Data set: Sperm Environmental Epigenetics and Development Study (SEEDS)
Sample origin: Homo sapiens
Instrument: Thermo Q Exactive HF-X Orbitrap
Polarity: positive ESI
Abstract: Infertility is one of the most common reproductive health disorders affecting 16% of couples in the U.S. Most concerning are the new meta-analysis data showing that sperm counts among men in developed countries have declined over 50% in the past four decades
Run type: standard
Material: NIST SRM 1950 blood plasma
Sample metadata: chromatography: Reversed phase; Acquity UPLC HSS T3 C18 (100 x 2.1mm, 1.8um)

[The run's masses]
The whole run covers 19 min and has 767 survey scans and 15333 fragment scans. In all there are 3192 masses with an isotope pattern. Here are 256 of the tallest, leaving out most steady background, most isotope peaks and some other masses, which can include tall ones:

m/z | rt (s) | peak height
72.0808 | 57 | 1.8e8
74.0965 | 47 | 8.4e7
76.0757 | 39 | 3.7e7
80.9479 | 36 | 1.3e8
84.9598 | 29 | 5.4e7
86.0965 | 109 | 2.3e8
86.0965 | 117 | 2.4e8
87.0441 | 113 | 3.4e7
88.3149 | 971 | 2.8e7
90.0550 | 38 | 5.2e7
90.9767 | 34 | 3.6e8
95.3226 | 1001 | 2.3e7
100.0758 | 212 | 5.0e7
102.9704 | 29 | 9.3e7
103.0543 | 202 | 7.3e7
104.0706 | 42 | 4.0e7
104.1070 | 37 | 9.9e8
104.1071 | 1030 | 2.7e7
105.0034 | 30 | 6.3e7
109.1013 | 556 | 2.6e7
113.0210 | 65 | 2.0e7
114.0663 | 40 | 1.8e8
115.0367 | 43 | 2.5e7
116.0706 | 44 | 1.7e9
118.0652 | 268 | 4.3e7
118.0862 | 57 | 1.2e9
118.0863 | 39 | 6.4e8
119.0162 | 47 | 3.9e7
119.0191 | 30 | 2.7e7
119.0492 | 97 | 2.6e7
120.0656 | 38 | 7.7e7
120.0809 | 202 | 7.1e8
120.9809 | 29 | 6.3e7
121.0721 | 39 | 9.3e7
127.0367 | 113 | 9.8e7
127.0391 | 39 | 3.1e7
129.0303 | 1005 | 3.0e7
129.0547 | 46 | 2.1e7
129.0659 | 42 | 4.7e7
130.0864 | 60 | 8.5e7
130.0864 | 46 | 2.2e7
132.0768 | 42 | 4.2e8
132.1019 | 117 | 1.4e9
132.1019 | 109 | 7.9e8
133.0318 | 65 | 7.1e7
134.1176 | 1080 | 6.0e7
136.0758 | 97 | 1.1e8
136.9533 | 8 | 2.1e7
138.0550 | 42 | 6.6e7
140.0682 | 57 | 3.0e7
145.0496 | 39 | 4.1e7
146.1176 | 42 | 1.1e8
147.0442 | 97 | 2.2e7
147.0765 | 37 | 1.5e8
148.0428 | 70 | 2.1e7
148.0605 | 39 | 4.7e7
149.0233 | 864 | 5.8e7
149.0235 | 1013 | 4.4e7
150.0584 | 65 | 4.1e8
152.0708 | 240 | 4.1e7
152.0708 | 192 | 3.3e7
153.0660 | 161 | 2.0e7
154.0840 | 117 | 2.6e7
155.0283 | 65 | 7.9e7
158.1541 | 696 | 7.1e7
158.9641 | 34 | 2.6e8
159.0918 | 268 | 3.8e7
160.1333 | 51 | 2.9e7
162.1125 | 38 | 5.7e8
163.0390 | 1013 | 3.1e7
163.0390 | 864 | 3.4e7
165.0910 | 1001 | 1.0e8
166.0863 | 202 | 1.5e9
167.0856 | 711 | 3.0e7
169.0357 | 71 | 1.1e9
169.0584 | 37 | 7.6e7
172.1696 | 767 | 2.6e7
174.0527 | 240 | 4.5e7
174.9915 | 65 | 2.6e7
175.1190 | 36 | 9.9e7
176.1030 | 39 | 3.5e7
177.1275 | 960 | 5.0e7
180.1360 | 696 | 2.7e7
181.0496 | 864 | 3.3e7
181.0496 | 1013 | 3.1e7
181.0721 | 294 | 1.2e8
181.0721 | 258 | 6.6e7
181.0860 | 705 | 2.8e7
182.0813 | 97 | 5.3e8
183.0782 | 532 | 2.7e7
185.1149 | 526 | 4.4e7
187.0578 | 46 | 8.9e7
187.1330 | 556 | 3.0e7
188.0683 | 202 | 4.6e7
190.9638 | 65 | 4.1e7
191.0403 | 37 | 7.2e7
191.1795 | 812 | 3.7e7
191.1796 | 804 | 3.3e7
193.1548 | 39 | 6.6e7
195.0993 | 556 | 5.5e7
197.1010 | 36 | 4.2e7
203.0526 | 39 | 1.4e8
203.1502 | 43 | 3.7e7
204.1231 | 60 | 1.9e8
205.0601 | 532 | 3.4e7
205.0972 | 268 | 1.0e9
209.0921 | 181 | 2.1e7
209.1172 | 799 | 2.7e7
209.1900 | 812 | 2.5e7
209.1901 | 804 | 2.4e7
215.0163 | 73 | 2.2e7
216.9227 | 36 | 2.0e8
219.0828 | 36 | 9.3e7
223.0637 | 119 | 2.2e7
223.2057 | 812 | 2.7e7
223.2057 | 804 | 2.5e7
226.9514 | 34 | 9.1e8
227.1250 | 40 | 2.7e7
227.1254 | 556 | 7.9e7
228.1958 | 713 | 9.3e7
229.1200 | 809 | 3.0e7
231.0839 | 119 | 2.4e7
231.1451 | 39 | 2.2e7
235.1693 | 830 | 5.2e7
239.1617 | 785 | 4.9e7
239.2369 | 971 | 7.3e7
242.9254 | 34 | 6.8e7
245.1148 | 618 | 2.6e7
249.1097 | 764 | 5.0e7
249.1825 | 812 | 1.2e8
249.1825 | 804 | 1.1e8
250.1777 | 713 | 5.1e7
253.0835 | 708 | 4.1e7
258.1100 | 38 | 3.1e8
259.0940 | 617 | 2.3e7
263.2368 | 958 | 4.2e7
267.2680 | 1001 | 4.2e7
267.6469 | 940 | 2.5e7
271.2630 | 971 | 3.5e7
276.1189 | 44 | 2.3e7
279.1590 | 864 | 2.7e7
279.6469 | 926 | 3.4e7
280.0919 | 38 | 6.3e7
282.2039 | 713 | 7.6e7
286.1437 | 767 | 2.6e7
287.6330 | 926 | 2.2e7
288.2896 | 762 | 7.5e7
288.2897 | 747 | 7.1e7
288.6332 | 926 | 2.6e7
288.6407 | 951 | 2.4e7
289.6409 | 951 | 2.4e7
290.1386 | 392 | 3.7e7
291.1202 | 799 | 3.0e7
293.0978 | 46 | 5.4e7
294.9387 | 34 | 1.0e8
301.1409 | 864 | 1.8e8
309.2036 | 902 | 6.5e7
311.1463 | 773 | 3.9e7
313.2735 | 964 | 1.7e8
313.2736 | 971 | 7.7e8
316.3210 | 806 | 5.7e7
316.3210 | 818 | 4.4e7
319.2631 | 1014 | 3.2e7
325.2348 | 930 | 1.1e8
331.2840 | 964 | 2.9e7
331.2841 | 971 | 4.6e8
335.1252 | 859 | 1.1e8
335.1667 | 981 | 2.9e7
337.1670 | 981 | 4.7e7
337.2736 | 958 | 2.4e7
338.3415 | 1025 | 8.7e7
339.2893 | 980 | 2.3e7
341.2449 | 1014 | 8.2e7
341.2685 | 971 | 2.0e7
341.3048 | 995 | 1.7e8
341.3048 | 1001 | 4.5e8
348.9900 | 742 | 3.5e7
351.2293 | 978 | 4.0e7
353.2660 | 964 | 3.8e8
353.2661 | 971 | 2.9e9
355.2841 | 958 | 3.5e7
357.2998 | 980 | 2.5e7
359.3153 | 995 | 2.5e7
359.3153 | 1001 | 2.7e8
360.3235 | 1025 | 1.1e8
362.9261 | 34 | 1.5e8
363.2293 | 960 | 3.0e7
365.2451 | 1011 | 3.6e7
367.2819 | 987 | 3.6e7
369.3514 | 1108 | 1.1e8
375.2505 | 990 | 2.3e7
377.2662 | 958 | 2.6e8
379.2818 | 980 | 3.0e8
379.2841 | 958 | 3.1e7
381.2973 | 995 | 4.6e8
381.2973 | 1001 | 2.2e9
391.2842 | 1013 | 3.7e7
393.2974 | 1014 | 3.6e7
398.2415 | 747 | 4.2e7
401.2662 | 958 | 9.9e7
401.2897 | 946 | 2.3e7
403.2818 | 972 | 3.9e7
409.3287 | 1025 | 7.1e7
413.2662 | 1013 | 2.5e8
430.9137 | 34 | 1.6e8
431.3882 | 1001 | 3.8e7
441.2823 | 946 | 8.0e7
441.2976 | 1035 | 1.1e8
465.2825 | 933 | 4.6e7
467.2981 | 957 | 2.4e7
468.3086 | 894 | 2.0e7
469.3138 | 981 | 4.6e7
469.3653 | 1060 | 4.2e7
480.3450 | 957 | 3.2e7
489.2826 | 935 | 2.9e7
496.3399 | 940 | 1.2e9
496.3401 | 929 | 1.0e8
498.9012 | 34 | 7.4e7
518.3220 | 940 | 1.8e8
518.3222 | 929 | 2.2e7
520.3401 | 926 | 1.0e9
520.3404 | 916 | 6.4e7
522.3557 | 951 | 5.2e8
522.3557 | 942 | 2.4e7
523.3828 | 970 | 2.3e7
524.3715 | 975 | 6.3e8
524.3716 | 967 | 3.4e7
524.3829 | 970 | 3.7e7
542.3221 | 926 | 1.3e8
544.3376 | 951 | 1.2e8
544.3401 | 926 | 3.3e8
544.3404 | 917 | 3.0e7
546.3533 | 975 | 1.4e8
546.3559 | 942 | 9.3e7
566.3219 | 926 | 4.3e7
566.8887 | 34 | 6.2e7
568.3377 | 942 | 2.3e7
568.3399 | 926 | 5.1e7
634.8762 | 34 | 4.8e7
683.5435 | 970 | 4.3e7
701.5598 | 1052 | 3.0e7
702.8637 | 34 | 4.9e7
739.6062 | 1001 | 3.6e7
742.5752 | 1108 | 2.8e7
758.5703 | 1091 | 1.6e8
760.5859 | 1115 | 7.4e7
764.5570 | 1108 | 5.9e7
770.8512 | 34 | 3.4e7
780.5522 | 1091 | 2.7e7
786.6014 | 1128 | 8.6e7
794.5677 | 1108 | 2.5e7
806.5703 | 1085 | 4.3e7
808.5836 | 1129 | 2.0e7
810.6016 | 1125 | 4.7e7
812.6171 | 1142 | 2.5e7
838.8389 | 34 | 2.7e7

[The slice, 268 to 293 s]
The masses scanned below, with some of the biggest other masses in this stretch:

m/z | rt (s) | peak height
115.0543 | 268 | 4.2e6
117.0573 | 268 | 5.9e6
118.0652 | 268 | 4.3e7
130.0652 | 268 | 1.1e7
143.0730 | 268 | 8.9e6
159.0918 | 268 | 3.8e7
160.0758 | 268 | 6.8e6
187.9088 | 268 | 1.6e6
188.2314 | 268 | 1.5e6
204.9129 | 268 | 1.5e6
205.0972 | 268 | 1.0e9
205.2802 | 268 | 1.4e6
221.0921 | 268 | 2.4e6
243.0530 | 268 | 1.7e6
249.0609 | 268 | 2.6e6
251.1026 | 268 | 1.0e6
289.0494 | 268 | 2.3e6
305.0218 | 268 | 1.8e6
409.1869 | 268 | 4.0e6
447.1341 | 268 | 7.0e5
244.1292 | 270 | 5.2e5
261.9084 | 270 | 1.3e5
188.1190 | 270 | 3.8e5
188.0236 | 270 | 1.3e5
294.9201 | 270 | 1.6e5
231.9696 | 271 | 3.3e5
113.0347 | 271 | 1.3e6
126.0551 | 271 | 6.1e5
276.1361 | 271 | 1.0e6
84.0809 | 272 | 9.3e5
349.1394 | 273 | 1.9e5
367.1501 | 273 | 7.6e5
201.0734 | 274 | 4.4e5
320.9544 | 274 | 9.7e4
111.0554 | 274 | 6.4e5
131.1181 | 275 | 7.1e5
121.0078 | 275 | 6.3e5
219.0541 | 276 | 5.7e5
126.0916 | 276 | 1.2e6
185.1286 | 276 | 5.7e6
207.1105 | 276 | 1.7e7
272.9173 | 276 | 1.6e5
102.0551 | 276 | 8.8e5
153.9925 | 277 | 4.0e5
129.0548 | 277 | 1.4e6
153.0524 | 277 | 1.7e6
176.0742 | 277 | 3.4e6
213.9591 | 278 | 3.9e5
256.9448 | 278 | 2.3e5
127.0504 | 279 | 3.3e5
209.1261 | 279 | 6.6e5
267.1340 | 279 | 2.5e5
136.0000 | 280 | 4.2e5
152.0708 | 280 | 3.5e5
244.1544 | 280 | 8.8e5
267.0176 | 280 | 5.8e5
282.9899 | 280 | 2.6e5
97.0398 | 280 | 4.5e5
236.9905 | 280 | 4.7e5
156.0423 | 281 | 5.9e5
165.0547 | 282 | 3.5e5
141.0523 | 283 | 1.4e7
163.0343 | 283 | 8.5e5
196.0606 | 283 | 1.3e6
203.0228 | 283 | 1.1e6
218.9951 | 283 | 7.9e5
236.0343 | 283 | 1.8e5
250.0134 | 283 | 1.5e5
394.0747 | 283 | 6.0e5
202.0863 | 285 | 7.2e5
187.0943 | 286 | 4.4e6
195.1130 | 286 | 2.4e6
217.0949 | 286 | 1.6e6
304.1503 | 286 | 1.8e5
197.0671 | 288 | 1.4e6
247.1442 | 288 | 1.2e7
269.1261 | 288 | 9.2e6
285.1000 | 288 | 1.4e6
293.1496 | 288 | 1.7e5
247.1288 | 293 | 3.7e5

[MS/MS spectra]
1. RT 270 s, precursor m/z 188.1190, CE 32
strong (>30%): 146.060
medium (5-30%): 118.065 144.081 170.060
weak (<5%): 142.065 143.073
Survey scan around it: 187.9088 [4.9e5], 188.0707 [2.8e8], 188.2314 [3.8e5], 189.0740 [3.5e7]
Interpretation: Low-mass fragments fit 144.081 C10H10N+, 118.065 C8H8N+. The spectrum may be mixed.

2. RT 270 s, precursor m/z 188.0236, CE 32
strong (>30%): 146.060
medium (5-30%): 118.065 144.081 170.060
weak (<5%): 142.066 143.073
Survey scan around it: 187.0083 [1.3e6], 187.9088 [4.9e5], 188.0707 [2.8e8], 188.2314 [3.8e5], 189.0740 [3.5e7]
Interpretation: Unknown. The spectrum may be mixed.

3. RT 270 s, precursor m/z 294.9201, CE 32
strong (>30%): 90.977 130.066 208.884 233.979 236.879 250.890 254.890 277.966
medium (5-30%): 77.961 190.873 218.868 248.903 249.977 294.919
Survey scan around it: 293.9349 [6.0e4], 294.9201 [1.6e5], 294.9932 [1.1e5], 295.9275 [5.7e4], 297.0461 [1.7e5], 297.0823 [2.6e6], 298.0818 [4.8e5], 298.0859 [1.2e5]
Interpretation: Likely inorganic or metal-containing ion. (p = 0.65)

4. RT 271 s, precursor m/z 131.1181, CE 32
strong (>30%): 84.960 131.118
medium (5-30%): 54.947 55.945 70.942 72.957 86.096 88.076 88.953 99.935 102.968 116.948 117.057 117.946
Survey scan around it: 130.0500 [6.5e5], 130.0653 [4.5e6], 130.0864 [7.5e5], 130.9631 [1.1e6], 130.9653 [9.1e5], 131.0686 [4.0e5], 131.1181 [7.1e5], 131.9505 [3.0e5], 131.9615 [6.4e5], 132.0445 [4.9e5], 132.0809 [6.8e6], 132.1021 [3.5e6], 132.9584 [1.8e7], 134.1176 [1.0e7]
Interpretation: Likely inorganic or metal-containing ion. (p = 0.80) The spectrum may be mixed.

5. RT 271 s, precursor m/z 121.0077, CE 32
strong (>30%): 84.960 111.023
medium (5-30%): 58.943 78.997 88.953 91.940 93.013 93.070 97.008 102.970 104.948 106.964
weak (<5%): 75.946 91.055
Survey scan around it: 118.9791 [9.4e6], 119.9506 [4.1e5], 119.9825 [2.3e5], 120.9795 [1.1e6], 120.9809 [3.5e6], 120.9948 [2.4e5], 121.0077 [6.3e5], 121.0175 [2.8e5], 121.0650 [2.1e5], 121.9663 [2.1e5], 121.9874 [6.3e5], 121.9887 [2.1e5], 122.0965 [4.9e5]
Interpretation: Likely inorganic or metal-containing ion. (p = 0.80) The spectrum may be mixed.

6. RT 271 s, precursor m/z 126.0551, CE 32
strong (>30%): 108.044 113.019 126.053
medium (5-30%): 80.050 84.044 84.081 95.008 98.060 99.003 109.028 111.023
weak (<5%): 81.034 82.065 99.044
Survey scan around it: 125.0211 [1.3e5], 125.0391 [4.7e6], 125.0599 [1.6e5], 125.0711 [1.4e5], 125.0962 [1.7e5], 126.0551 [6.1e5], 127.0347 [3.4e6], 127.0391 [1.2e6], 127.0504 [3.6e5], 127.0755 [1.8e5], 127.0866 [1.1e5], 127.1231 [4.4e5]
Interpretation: The ion is C6H8NO2+. Some main peaks are unassigned, so the spectrum may be mixed.

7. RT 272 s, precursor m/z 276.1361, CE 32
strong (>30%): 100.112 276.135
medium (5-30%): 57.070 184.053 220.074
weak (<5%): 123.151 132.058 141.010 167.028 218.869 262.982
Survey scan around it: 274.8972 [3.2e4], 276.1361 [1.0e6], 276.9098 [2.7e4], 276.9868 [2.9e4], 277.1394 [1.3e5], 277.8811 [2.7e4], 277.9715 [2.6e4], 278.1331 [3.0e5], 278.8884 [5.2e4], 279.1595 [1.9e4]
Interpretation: Tentative formulas, best first: C12H23NO4P+, score 0.56; C13H23ClNO3+, score 0.39. Low-mass fragments fit 100.112 C6H14N+, 57.070 C4H9+.

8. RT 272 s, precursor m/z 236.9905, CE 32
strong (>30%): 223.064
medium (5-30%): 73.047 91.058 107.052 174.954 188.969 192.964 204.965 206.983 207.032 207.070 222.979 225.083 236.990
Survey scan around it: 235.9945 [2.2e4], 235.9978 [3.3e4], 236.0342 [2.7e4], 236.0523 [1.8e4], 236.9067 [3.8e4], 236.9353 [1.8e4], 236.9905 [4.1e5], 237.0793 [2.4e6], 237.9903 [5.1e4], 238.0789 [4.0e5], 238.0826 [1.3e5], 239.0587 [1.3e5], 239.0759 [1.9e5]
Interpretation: Likely siloxane background ion. (p = 0.95) The spectrum may be mixed.

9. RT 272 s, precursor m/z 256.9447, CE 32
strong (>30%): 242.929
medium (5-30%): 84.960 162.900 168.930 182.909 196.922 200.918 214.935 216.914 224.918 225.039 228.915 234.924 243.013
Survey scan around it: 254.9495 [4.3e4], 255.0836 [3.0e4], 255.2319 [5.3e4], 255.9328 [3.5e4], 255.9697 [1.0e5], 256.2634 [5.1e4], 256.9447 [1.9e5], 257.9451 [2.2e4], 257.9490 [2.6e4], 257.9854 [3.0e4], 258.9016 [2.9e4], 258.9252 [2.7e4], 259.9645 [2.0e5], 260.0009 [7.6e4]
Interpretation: Likely inorganic or metal-containing ion. (p = 0.80)

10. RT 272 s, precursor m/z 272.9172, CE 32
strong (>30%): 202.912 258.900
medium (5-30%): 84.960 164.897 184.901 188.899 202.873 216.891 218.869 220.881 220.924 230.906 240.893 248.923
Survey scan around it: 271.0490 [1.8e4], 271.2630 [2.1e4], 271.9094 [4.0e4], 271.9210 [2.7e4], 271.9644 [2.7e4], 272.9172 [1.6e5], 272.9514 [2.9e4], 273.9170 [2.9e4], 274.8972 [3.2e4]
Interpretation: Likely inorganic or metal-containing ion. (p = 0.80)

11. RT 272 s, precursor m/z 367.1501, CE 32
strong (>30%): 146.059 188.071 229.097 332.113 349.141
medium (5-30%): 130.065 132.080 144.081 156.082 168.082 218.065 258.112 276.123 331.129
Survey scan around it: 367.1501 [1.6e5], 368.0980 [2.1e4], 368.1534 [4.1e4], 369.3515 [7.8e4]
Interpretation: Fragment formulas: 332.113 C17H18NO6+, 276.123 C15H18NO4+, 229.097 C13H13N2O2+, 188.071 C11H10NO2+, 146.059 C9H8NO+, 144.081 C10H10N+. Likely 1-beta-D-Glucopyranosyl-L-tryptophan, NC(Cc1cn(C2OC(CO)C(O)C(O)C2O)c2ccccc12)C(=O)O or a close isomer (C17H22N2O7, [M+H]+). (p = 0.86)

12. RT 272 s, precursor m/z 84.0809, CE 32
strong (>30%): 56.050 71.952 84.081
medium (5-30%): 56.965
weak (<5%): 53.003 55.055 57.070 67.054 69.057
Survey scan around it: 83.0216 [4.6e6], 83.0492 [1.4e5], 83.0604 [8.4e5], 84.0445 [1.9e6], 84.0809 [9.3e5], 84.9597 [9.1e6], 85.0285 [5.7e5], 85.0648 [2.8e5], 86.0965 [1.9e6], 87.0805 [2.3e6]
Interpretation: Assigned product ions: 67.054 C5H7+, 56.050 C3H6N+, 55.055 C4H7+. The ion is C5H10N+. The spectrum may be mixed.

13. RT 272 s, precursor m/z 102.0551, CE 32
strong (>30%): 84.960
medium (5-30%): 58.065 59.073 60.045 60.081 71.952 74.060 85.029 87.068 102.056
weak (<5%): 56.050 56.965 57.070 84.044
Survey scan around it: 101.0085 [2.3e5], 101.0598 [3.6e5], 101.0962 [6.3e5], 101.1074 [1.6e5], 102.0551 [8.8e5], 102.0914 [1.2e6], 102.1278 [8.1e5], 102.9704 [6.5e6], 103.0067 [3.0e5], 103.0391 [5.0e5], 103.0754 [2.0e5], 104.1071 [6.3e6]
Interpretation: Assigned ions: 85.029 C4H5O2+, 74.060 C3H8NO+, 60.045 C2H6NO+, 58.065 C3H8N+. C4H8NO2+; most likely C4H7NO2 as [M+H]+. No structure assigned. The spectrum may be mixed.

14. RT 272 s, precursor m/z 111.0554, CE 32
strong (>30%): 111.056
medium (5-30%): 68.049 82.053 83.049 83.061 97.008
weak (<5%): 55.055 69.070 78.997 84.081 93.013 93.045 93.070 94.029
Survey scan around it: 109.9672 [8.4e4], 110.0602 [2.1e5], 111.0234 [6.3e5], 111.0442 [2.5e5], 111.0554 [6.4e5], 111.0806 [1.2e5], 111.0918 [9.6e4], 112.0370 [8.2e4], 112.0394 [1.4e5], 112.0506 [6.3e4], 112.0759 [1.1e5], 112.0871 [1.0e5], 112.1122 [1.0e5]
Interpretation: Fragments: 83.061 C4H7N2+, 68.049 C4H6N+. C5H7N2O+; most likely C5H6N2O as [M+H]+. No structure assigned. (p = 0.80) The spectrum may be mixed.
Chance of each structure for C5H6N2O [M+H]+:
- 0.25 Imidazole-4-acetaldehyde, O=CCc1c[nH]cn1
- 0.75 other

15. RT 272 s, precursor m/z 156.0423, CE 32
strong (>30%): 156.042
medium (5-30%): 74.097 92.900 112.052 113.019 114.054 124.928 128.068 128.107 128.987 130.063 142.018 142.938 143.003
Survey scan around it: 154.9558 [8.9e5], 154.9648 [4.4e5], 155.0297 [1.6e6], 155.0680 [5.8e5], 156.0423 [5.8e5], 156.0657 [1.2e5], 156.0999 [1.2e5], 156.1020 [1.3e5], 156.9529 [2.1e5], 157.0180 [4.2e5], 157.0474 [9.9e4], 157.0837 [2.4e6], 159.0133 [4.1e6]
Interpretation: Precursor loses CO2 to 112.052.

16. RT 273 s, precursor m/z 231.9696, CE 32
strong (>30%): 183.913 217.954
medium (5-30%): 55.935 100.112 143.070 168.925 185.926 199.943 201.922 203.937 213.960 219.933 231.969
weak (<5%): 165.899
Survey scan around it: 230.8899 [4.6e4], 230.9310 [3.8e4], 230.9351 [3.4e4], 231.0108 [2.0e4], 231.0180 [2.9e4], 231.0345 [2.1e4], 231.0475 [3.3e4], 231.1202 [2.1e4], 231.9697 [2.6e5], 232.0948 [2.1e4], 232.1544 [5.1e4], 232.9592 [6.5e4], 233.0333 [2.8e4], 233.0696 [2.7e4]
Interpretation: Likely inorganic or metal-containing ion. (p = 0.80)

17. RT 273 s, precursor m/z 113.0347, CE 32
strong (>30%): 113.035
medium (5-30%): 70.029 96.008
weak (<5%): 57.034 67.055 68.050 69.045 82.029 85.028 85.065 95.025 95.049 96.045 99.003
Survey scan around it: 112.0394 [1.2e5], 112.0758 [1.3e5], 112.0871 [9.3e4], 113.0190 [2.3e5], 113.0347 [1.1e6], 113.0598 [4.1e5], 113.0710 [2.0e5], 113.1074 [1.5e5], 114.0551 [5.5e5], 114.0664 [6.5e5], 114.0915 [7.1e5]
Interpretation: Assigned ions: 96.008 C4H2NO2+, 70.029 C3H4NO+, 69.045 C3H5N2+, 57.034 C3H5O+. Tentatively Uracil, O=c1cc[nH]c(=O)[nH]1 (C4H4N2O2, [M+H]+). (p = 0.66) The spectrum may be mixed.
Chance of each structure for C4H4N2O2 [M+H]+:
- 0.66 Uracil, O=c1cc[nH]c(=O)[nH]1
- 0.34 other

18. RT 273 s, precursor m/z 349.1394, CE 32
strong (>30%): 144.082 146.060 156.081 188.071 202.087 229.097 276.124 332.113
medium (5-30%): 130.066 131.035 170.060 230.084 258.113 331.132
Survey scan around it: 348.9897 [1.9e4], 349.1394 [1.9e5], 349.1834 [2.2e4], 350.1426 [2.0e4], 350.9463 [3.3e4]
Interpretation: Comes out with scan 11, and together they fit one molecule, C17H22N2O7, as [M+H]+ there and [M+H-H2O]+ here. From this scan alone: Precursor loses NH3 to 332.113, C8H13NO5 to 146.060. Low-mass fragments fit 156.081 C11H10N+.

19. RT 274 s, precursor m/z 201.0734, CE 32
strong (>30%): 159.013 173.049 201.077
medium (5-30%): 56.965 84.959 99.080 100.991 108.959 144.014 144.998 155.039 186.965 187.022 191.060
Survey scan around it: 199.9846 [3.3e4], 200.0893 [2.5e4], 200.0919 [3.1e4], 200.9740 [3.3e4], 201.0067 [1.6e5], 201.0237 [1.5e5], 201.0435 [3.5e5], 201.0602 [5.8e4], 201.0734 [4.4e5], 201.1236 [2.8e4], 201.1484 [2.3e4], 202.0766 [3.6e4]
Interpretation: Reads as calcium adduct ion (CaC7H17N2S+). (p = 0.52) The spectrum may be mixed.

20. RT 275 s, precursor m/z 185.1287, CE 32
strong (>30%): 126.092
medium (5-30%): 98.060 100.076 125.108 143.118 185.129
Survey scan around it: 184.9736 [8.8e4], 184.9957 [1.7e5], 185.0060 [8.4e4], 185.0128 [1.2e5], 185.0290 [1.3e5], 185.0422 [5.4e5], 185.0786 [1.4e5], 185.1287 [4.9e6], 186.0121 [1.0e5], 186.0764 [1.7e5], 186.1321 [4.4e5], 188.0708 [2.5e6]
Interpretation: Peaks explained: 143.118 C7H15N2O+, 126.092 C7H12NO+, 125.108 C7H13N2+, 100.076 C5H10NO+, 98.060 C5H8NO+. The ion is C9H17N2O2+. (p = 1.00) Class: Pyrrolidines.

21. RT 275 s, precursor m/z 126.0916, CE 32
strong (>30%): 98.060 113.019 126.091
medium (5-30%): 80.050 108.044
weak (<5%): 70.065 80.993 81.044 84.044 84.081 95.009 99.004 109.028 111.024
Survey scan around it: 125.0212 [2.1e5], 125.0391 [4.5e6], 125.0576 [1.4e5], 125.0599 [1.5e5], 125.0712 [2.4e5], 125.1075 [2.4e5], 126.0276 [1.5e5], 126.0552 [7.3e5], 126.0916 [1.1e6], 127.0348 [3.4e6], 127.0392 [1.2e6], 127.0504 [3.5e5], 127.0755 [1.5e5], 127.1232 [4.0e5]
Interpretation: Elutes with scan 20, whose fragments include this mass, so it may be a piece broken off in the ion source. From this scan alone: Assigned product ions: 98.060 C5H8NO+, 84.081 C5H10N+, 84.044 C4H6NO+, 80.050 C5H6N+, 70.065 C4H8N+. Ion formula probably C7H12NO+. May be an in-source fragment. The spectrum may be mixed.

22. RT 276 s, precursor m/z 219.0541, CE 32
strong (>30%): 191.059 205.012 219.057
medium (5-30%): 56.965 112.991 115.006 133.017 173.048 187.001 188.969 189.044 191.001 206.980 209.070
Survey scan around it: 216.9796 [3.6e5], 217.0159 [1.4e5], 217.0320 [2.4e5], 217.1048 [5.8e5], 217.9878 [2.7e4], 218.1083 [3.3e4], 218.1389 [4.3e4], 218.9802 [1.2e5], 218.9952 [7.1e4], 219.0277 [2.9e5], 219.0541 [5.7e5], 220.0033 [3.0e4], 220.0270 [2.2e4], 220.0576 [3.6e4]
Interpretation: Reads as calcium adduct ion (CaC7H15O5+). This scan alone may not settle the call. (p = 0.95)

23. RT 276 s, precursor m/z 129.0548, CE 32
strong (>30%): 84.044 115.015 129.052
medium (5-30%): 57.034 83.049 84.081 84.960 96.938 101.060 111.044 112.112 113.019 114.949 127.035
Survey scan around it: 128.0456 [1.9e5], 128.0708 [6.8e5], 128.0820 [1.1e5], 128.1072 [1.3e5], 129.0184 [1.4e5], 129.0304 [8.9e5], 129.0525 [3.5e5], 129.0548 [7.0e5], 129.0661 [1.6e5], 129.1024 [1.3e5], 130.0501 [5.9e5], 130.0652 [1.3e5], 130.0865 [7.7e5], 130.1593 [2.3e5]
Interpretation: Low-mass fragments fit 101.060 C5H9O2+, 84.044 C4H6NO+, 83.049 C5H7O+, 57.034 C3H5O+. The spectrum may be mixed.

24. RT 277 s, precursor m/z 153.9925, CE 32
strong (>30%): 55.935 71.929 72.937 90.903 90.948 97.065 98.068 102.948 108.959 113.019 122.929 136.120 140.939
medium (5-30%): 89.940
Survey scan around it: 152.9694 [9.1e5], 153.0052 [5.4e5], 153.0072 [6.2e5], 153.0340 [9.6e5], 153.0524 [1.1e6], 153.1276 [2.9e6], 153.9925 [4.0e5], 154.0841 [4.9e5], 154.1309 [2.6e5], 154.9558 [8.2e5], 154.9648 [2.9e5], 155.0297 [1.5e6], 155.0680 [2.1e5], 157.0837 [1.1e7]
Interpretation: Likely inorganic or metal-containing ion. (p = 0.80) The spectrum may be mixed.

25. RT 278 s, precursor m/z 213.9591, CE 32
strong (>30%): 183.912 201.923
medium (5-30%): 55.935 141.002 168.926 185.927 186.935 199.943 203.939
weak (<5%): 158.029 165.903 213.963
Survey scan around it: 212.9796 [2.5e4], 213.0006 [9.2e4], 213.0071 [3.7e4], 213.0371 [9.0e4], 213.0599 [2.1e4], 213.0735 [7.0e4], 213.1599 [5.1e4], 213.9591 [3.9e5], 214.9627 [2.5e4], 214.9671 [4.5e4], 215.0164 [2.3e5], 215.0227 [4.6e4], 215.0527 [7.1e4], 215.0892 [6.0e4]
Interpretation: Likely inorganic or metal-containing ion. (p = 0.80)

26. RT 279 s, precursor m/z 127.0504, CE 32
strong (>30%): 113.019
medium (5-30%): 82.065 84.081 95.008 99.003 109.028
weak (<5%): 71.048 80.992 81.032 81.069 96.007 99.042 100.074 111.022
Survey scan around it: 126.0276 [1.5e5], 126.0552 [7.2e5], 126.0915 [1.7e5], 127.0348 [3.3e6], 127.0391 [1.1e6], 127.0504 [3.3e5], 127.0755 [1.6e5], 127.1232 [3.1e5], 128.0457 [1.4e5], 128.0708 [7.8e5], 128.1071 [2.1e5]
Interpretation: Ion formula probably C5H7N2O2+. The call may need more than this one scan. Some main peaks are unassigned, so the spectrum may be mixed. The spectrum may be mixed.

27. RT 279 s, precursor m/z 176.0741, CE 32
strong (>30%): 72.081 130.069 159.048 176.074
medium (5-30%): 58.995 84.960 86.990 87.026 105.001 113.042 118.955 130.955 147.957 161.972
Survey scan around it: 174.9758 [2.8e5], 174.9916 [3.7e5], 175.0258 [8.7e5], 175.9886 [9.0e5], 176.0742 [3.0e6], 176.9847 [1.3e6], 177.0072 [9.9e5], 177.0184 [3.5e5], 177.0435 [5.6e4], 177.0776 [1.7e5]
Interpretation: C7H14NO2S+; most likely C7H13NO2S as [M+H]+. No structure assigned. (p = 1.00). Class: Carboxylic acids and derivatives.
Chance of each structure for C7H13NO2S [M+H]+:
- 0.06 2-propyl-1,3-thiazolidine-4-carboxylic acid, CCCC1NC(C(=O)O)CS1
- 0.05 2-propan-2-yl-1,3-thiazolidine-4-carboxylic acid, CC(C)C1NC(C(=O)O)CS1
- 0.89 other

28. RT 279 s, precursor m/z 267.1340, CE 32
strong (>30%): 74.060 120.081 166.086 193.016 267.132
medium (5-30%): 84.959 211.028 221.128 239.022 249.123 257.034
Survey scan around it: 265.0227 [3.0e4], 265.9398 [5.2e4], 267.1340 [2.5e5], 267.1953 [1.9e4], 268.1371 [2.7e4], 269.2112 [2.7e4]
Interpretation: Peaks explained: 221.128 C12H17N2O2+, 166.086 C9H12NO2+, 120.081 C8H10N+, 74.060 C3H8NO+. Likely H-Thr-Phe-OH, CC(O)C(N)C(=O)NC(Cc1ccccc1)C(=O)O or a close isomer (C13H18N2O4, [M+H]+). (p = 0.89) Class: Carboxylic acids and derivatives.

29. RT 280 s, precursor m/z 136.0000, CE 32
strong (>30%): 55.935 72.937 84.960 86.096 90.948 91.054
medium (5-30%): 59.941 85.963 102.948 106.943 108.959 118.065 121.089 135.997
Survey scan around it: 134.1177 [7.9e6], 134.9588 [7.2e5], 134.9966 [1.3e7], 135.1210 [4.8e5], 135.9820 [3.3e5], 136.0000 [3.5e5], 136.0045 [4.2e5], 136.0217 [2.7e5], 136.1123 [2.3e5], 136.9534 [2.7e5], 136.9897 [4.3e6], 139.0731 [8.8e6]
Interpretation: Likely inorganic or metal-containing ion. (p = 0.80) The spectrum may be mixed.

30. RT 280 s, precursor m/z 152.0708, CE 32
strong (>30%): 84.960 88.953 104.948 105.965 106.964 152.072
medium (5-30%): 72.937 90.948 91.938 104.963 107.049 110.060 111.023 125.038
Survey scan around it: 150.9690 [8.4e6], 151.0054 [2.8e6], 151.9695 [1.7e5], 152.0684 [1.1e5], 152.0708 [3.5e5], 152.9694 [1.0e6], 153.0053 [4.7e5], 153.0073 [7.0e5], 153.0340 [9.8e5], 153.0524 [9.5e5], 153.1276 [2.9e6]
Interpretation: C8H10NO2+; most likely C8H9NO2 as [M+H]+. No structure assigned. Some main peaks are unassigned, so the spectrum may be mixed. The spectrum may be mixed.

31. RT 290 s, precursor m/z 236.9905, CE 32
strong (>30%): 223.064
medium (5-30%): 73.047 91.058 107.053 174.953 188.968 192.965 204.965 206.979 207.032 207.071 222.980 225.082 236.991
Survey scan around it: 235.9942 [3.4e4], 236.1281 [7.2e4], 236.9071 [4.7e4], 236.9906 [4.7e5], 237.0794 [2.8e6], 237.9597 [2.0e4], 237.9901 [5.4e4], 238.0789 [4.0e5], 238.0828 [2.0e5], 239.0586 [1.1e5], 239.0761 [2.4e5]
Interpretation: Likely siloxane background ion. (p = 0.95) The spectrum may be mixed.

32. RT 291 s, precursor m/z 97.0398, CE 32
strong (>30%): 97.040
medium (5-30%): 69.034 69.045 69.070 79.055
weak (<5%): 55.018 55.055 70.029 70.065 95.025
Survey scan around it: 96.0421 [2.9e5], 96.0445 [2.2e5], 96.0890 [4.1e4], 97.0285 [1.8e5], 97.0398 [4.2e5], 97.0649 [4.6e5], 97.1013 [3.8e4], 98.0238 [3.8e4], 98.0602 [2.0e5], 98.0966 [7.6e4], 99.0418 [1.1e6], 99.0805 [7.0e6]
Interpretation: Peaks explained: 70.029 C3H4NO+, 69.045 C3H5N2+, 55.018 C3H3O+. C4H5N2O+; most likely C4H4N2O as [M+H]+. No structure assigned. (p = 0.92).
Chance of each structure for C4H4N2O [M+H]+:
- 0.46 1H-imidazole-5-carbaldehyde, O=Cc1cnc[nH]1
- 0.54 other

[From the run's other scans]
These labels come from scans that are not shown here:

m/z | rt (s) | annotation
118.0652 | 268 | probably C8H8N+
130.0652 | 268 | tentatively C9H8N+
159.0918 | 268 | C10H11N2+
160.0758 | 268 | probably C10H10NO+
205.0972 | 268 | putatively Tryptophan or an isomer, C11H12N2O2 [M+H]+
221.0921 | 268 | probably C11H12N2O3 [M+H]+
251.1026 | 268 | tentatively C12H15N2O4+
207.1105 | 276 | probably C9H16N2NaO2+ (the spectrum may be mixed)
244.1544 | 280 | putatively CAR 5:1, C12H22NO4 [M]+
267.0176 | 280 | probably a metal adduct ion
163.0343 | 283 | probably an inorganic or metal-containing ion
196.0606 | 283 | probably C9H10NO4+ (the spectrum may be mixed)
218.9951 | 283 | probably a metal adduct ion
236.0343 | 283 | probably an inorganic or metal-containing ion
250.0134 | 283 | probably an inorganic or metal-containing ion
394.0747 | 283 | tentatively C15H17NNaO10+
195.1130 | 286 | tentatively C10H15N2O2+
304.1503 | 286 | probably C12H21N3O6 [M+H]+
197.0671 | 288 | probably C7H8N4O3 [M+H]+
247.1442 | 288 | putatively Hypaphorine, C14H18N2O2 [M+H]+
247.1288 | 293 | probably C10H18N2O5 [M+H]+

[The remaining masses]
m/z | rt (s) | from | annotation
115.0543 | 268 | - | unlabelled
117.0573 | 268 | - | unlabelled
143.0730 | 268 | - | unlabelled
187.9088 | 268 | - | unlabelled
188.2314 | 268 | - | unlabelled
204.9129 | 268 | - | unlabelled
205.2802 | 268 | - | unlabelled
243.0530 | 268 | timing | probably [M+K]+ of the molecule that gives 205.0972 (putatively Tryptophan or an isomer)
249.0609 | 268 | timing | probably [M+2Na-H]+ of the molecule that gives 205.0972 (putatively Tryptophan or an isomer)
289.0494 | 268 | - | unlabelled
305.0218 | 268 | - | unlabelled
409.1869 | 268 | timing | probably [2M+H]+ of the molecule that gives 205.0972 (putatively Tryptophan or an isomer)
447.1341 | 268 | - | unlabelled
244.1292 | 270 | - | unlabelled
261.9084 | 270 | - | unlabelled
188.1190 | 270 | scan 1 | unlabelled
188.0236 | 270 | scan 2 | unlabelled
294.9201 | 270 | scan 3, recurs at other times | probably an inorganic or metal-containing ion (perhaps background, or a peak's tail)
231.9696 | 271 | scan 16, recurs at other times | probably an inorganic or metal-containing ion (perhaps background, or a peak's tail)
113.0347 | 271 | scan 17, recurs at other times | tentatively Uracil, C4H4N2O2 [M+H]+ (the spectrum may be mixed) (perhaps background, or a peak's tail)
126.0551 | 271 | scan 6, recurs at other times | probably C6H8NO2+ (the spectrum may be mixed) (perhaps background, or a peak's tail)
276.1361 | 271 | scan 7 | unlabelled
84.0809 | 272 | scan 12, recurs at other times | probably C5H10N+ (the spectrum may be mixed) (perhaps background, or a peak's tail)
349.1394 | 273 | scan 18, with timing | probably [M+H-H2O]+ of the molecule that gives 367.1501 (likely 1-beta-D-Glucopyranosyl-L-tryptophan or an isomer)
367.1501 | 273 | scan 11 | likely 1-beta-D-Glucopyranosyl-L-tryptophan or an isomer, C17H22N2O7 [M+H]+
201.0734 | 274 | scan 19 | probably a calcium adduct ion
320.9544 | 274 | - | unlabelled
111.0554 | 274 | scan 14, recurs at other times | probably C5H6N2O [M+H]+ (the spectrum may be mixed) (perhaps background, or a peak's tail)
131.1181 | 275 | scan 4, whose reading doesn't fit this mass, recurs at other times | unlabelled (perhaps background, or a peak's tail)
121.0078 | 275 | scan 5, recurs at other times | probably an inorganic or metal-containing ion (perhaps background, or a peak's tail)
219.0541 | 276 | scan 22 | probably a calcium adduct ion
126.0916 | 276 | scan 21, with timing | C7H12NO+, probably an in-source fragment of the molecule that gives 185.1286 (C9H17N2O2+)
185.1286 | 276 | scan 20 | C9H17N2O2+
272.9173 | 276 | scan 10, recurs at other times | probably an inorganic or metal-containing ion (perhaps background, or a peak's tail)
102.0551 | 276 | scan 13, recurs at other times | probably C4H7NO2 [M+H]+ (the spectrum may be mixed) (perhaps background, or a peak's tail)
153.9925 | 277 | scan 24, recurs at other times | probably an inorganic or metal-containing ion (perhaps background, or a peak's tail)
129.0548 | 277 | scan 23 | unlabelled
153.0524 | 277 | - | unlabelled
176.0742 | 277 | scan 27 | probably C7H13NO2S [M+H]+
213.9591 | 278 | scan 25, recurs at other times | probably an inorganic or metal-containing ion (perhaps background, or a peak's tail)
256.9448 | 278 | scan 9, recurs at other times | probably an inorganic or metal-containing ion (perhaps background, or a peak's tail)
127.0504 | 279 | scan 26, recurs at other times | tentatively C5H7N2O2+ (the spectrum may be mixed) (perhaps background, or a peak's tail)
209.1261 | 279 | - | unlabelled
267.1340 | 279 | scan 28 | likely H-Thr-Phe-OH or an isomer, C13H18N2O4 [M+H]+
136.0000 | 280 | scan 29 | probably an inorganic or metal-containing ion
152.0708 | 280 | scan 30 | probably C8H9NO2 [M+H]+ (the spectrum may be mixed)
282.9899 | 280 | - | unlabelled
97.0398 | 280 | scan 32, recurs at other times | probably C4H4N2O [M+H]+ (perhaps background, or a peak's tail)
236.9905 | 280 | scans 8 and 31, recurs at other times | probably a siloxane background ion (perhaps background, or a peak's tail)
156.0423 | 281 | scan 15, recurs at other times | unlabelled (perhaps background, or a peak's tail)
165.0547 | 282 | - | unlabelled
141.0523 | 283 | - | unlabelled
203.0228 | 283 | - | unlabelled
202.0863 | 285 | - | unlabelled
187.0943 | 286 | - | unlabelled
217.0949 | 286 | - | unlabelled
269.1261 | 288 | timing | probably [M+Na]+ of the molecule that gives 247.1442 (putatively Hypaphorine)
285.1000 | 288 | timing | probably [M+K]+ of the molecule that gives 247.1442 (putatively Hypaphorine)
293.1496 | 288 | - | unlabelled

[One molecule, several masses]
- At 268 s, 4 masses probably come from one molecule, putatively Tryptophan or an isomer (C11H12N2O2): 205.0972 [M+H]+, 243.0530 [M+K]+, 249.0609 [M+2Na-H]+ and 409.1869 [2M+H]+.
- At 273 s, 2 masses probably come from one molecule, likely 1-beta-D-Glucopyranosyl-L-tryptophan or an isomer (C17H22N2O7): 367.1501 [M+H]+ and 349.1394 [M+H-H2O]+.
- At 288 s, 3 masses probably come from one molecule, putatively Hypaphorine (C14H18N2O2): 247.1442 [M+H]+, 269.1261 [M+Na]+ and 285.1000 [M+K]+.